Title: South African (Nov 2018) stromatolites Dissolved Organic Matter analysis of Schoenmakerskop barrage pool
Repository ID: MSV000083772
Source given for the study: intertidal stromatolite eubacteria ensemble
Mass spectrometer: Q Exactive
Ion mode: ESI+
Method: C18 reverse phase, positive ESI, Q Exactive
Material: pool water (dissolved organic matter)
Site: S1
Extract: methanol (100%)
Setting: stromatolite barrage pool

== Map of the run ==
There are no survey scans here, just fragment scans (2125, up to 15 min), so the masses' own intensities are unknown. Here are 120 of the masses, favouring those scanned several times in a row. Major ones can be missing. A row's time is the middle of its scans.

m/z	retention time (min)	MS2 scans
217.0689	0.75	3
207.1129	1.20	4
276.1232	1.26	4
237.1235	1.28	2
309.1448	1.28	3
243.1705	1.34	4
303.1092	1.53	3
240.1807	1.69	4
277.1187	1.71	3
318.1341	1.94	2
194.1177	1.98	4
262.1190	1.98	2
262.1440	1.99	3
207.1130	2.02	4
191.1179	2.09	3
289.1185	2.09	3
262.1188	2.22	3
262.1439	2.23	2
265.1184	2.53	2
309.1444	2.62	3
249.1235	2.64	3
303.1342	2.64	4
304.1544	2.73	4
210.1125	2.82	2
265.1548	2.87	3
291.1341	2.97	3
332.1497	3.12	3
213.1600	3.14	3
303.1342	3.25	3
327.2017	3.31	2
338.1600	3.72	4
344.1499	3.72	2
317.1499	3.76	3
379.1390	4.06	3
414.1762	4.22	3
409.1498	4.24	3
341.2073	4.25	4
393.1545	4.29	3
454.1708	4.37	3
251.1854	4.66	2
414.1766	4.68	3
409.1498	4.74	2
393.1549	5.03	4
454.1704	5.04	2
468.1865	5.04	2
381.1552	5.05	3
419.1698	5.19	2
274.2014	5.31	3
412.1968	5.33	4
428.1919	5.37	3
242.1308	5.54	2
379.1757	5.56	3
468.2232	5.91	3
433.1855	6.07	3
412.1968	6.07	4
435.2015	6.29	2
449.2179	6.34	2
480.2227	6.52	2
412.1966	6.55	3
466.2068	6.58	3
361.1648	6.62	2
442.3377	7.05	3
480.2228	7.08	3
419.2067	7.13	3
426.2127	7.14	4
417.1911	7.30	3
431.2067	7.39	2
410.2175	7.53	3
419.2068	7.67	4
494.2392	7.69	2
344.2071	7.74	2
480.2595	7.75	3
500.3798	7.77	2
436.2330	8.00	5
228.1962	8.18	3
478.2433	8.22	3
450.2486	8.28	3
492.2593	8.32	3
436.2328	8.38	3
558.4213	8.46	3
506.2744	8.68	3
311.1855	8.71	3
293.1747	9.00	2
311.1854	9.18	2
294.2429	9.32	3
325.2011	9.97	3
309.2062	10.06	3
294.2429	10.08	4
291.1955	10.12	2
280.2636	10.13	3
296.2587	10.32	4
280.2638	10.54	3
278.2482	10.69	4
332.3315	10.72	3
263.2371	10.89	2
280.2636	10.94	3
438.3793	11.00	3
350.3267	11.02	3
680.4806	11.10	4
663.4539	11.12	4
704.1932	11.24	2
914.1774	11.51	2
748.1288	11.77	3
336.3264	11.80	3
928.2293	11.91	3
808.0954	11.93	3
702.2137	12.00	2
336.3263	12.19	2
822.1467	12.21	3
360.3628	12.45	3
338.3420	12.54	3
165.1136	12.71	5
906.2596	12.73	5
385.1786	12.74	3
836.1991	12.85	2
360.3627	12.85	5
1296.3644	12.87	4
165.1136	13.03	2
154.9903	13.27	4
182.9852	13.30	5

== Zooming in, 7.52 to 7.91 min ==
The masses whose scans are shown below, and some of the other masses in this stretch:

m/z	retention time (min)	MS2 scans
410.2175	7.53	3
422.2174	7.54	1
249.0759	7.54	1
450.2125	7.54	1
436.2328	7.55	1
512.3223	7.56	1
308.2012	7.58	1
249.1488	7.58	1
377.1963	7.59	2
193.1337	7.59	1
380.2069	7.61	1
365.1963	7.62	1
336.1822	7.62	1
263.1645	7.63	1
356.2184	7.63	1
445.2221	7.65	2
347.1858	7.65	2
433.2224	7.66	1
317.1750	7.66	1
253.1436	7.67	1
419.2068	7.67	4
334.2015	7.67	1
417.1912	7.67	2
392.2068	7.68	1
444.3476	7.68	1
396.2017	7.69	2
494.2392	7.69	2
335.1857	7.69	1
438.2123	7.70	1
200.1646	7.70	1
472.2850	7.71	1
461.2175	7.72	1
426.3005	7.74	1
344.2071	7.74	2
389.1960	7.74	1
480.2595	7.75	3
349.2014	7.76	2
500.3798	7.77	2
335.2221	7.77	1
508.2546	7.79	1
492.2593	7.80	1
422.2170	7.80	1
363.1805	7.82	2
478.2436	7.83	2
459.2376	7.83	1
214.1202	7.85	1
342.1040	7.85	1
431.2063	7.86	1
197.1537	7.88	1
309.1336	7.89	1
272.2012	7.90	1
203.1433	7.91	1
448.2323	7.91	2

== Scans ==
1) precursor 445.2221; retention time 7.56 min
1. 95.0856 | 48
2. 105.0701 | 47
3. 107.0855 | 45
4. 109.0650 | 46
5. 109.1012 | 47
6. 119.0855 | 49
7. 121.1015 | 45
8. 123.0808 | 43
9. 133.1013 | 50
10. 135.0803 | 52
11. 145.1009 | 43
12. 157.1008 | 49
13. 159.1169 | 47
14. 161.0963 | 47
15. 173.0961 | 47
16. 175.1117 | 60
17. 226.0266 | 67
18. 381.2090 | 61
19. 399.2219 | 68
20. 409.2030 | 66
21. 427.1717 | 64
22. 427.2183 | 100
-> Best ion formula, uncertain: C25H33O7+.

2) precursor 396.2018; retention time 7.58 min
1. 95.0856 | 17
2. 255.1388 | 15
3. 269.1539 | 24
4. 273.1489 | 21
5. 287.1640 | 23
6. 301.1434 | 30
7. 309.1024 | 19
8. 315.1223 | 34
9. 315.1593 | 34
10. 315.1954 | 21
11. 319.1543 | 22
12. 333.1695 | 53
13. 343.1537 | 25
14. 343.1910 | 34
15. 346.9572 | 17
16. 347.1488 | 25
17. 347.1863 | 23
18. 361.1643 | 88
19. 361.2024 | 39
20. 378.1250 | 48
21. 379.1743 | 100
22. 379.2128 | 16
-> C20H30NO7+; most likely C20H26O7 as [M+NH4]+. No structure assigned.

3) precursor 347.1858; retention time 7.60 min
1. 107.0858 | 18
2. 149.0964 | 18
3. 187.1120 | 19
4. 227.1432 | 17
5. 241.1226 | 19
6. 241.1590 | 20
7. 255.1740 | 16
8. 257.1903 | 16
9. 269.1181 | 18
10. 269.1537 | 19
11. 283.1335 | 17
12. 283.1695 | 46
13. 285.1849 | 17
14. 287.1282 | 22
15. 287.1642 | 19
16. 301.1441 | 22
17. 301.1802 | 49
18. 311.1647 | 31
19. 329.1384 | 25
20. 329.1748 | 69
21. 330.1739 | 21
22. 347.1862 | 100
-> The ion is C20H27O5+.

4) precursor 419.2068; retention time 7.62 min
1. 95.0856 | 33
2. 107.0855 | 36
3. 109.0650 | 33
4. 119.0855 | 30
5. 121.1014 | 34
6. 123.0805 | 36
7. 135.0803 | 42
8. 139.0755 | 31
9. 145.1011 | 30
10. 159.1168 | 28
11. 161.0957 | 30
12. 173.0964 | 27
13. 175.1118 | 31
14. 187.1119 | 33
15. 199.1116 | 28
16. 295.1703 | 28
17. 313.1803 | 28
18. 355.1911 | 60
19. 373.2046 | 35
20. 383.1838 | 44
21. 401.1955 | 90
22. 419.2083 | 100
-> The ion is C23H31O7+.

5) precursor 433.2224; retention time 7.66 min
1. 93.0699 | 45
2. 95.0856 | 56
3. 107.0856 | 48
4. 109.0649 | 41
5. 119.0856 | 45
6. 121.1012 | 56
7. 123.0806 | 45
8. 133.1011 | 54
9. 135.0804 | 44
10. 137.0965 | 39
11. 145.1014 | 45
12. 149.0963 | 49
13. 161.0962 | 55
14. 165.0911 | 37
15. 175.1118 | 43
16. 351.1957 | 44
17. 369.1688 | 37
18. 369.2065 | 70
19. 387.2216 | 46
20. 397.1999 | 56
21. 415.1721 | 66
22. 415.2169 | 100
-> C24H33O7+; most likely C24H32O7 as [M+H]+. No structure assigned.

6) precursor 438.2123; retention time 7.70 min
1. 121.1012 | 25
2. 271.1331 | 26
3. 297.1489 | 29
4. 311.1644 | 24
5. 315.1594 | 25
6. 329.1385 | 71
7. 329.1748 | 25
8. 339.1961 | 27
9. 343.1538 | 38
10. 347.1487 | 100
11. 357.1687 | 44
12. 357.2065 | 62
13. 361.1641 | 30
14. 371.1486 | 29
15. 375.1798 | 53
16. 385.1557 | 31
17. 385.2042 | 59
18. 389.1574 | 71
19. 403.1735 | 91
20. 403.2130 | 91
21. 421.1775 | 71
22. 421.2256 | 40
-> C22H32NO8+; most likely C22H28O8 as [M+NH4]+. No structure assigned.

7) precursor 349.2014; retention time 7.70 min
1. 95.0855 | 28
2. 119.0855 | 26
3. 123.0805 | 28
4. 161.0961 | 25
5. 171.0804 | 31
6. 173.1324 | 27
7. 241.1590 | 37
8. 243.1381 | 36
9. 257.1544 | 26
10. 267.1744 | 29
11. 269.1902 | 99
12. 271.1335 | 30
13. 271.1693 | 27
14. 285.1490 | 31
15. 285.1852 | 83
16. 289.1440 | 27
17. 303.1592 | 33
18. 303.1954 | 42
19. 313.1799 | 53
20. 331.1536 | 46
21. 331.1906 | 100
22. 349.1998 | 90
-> The ion is C20H29O5+.

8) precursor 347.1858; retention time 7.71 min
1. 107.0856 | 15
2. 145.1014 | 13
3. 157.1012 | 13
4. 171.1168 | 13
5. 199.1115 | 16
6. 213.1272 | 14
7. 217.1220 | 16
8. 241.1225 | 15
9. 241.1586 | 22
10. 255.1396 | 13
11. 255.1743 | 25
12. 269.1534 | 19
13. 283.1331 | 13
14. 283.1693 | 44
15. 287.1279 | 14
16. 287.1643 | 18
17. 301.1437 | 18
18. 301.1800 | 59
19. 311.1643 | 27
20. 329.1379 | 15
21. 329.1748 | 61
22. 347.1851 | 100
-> The ion is C20H27O5+.

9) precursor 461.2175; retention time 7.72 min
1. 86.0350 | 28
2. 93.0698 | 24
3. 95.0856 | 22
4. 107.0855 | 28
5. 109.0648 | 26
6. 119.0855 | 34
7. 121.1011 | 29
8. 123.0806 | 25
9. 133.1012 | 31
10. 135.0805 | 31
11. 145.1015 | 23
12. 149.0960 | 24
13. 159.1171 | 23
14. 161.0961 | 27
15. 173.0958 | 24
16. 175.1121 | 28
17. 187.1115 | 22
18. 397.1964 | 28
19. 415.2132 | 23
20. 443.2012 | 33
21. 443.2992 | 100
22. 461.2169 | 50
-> C25H33O8+; most likely C25H32O8 as [M+H]+. No structure assigned.

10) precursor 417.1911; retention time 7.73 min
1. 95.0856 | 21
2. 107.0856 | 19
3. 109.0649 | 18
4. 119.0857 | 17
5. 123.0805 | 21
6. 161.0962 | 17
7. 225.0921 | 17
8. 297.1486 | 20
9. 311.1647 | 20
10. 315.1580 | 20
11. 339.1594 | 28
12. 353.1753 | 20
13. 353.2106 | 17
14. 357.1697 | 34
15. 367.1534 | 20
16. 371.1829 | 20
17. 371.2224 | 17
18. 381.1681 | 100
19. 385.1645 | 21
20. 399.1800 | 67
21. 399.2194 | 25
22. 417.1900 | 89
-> The ion is C23H29O7+.

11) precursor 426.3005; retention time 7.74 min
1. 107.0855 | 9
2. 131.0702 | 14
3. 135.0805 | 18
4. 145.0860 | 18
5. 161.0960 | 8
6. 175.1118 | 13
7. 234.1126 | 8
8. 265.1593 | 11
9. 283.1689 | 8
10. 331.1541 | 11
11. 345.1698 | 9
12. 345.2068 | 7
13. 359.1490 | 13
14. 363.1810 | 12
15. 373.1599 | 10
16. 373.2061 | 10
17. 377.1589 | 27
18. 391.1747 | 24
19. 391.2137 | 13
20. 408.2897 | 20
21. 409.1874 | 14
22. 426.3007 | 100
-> C27H40NO3+; most likely C27H39NO3 as [M+H]+. No structure assigned.
Ranked candidates for C27H39NO3 [M+H]+: 13% CC1CCC2(NC1)OC1CC3C4CCC5=CC(=O)C=CC5(C)C4CC(O)C3(C)C1C2C (in silico) | 4% Cc1ccc(O)cc1CCC1C(O)CCC2(C)C1CC1C2C(C)C23OC2CC(C)CN13 | 83% something else

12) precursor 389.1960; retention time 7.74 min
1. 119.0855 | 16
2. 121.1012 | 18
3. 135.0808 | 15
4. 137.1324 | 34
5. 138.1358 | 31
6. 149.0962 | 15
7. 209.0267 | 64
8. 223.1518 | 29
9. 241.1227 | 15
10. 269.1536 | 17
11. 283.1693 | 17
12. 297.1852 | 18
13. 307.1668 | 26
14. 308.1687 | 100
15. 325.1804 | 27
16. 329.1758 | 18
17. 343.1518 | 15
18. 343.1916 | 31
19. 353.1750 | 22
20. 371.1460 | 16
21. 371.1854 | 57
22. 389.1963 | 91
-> C22H29O6+; most likely C22H28O6 as [M+H]+. No structure assigned.

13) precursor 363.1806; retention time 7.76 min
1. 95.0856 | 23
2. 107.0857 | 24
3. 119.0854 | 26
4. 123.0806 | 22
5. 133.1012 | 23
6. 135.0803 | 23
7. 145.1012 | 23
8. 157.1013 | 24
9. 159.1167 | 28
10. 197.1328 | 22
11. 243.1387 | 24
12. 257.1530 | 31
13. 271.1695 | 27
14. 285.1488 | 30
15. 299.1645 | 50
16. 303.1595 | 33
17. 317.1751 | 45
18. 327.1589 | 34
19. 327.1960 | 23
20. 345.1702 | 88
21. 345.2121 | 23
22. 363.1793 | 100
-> The ion is C20H27O6+.

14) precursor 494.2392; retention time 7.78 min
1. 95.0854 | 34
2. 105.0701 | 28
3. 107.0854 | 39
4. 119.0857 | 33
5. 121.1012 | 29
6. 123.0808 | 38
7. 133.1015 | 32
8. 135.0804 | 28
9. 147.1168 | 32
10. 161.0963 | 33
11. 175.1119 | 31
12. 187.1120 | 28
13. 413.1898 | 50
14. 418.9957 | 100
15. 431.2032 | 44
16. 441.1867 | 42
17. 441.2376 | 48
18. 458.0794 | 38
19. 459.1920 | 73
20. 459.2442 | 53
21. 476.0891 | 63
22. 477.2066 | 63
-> Best ion formula, uncertain: C25H36NO9+. This spectrum alone may not be enough to confirm it.

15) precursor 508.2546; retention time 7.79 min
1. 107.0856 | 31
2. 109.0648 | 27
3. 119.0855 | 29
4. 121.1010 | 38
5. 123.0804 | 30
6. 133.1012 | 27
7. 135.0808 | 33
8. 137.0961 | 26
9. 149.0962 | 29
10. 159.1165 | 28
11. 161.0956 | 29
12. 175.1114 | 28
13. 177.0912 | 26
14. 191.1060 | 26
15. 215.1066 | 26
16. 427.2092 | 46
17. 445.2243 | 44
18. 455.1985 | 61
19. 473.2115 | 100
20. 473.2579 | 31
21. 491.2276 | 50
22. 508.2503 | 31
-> C26H38NO9+; most likely C26H34O9 as [M+NH4]+. No structure assigned.

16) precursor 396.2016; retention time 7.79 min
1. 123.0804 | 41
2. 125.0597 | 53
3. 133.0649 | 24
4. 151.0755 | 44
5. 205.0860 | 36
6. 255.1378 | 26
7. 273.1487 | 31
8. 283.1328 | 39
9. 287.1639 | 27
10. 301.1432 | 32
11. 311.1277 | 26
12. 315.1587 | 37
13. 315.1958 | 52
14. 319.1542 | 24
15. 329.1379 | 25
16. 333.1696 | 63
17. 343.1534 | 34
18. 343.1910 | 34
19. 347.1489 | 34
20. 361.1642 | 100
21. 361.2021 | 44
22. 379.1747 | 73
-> C20H30NO7+; most likely C20H26O7 as [M+NH4]+. No structure assigned.

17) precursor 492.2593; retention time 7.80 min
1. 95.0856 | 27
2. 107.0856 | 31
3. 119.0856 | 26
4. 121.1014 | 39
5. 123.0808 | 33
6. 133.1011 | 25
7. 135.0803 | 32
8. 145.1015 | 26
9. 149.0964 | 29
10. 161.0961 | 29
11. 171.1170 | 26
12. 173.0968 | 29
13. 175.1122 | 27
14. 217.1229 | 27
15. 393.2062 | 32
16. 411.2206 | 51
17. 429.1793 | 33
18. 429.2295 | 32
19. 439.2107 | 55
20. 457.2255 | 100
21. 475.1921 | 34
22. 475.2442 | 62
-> C26H38NO8+; most likely C26H34O8 as [M+NH4]+. No structure assigned.

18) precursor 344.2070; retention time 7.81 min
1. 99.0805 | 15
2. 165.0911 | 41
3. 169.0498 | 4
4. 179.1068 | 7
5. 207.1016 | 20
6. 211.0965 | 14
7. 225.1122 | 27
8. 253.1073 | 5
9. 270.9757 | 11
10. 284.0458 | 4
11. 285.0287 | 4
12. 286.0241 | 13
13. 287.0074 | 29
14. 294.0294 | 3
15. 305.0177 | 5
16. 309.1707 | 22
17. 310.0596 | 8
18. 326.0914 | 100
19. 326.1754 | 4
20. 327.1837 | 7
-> C17H30NO6+; most likely C17H26O6 as [M+NH4]+. No structure assigned. Some main peaks are unassigned, so the spectrum may be mixed.

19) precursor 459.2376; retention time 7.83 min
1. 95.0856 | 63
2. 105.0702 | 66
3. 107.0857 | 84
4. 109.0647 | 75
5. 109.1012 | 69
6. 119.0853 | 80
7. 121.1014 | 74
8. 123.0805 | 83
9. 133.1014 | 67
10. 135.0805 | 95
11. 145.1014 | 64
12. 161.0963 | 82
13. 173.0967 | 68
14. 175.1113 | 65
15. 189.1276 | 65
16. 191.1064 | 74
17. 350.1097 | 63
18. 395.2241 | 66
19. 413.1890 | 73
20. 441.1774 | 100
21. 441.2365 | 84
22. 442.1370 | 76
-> C26H35O7+; most likely C26H34O7 as [M+H]+. No structure assigned.

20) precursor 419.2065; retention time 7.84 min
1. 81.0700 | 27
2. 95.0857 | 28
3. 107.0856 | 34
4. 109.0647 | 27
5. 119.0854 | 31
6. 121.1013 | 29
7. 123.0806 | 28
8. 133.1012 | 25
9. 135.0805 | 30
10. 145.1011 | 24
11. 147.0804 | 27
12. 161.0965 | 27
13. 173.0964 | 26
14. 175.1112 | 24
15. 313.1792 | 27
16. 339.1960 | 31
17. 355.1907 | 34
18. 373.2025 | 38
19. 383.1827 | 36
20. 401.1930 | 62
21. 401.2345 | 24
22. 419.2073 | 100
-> Best ion formula, uncertain: C23H31O7+.

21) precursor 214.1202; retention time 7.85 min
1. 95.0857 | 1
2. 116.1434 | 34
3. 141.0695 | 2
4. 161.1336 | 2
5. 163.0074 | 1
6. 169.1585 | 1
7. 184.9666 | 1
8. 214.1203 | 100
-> The ion is C12H17NNaO+. This ion alone may not settle the call.

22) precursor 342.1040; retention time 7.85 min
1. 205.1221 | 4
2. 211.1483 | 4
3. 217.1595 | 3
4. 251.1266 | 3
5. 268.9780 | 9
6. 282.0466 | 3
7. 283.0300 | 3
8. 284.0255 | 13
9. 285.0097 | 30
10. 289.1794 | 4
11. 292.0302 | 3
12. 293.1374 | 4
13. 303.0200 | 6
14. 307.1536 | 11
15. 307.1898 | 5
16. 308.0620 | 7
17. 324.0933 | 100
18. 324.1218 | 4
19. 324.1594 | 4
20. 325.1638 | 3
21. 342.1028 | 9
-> Reads as metal adduct ion.

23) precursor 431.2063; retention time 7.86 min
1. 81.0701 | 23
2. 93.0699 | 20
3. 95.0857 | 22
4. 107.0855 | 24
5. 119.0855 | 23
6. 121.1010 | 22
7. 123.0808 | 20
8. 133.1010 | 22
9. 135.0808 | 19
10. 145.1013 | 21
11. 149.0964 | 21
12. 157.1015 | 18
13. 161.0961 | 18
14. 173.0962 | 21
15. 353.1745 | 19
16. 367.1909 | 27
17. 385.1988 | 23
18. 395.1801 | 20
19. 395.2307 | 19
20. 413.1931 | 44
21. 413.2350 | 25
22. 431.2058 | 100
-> C24H31O7+; most likely C24H30O7 as [M+H]+. No structure assigned.

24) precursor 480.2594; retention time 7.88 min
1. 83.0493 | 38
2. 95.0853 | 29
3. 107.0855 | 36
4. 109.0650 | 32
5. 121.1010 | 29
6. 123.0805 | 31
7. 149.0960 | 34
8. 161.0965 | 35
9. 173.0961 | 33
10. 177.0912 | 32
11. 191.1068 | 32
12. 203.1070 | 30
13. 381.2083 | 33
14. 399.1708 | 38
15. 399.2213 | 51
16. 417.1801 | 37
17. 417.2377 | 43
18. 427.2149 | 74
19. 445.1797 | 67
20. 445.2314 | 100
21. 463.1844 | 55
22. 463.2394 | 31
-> C25H38NO8+; most likely C25H34O8 as [M+NH4]+. No structure assigned.

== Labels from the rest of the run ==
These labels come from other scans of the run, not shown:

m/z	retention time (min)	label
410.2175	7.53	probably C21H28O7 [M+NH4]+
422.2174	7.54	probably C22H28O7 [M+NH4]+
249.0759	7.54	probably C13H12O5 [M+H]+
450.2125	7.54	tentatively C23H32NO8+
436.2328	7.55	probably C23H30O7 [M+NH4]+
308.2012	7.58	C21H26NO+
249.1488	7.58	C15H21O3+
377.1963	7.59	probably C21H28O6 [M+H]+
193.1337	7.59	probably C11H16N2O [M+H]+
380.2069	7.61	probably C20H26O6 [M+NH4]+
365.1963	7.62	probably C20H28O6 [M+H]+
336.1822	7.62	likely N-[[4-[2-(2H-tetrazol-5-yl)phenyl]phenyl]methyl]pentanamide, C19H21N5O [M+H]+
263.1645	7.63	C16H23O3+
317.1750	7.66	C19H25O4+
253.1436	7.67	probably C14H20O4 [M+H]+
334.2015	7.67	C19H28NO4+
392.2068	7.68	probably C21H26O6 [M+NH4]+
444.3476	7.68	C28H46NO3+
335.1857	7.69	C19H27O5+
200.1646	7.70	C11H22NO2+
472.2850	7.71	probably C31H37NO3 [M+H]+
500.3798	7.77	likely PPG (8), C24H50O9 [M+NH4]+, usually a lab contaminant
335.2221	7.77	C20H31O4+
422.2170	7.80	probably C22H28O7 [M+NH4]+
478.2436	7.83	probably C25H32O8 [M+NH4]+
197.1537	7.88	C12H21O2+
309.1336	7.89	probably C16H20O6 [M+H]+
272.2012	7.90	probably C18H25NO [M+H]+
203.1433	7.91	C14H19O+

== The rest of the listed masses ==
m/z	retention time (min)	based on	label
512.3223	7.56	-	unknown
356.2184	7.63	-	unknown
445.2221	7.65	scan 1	tentatively C25H33O7+
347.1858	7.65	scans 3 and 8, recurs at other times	C20H27O5+ (perhaps background, or a peak's tail)
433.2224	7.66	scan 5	probably C24H32O7 [M+H]+
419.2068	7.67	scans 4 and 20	C23H31O7+
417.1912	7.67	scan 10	C23H29O7+
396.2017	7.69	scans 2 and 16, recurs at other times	probably C20H26O7 [M+NH4]+ (perhaps background, or a peak's tail)
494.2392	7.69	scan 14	tentatively C25H36NO9+
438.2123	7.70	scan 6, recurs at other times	probably C22H28O8 [M+NH4]+ (perhaps background, or a peak's tail)
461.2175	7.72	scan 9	probably C25H32O8 [M+H]+
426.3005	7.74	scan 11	probably C27H39NO3 [M+H]+
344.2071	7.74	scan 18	probably C17H26O6 [M+NH4]+ (the spectrum may be mixed)
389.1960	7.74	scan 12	probably C22H28O6 [M+H]+
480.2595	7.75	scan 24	probably C25H34O8 [M+NH4]+
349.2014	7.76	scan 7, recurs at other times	C20H29O5+ (perhaps background, or a peak's tail)
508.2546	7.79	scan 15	probably C26H34O9 [M+NH4]+
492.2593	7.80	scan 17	probably C26H34O8 [M+NH4]+
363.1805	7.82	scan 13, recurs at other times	C20H27O6+ (perhaps background, or a peak's tail)
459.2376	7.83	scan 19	probably C26H34O7 [M+H]+
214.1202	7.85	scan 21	probably C12H17NNaO+
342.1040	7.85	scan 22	probably a metal adduct ion
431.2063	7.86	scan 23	probably C24H30O7 [M+H]+
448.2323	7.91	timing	probably [M+NH4]+ of the molecule that gives 431.2063 (C24H30O7)

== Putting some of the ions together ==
- At 7.86 min, 2 masses probably come from one molecule, C24H30O7: 431.2063 [M+H]+ and 448.2323 [M+NH4]+.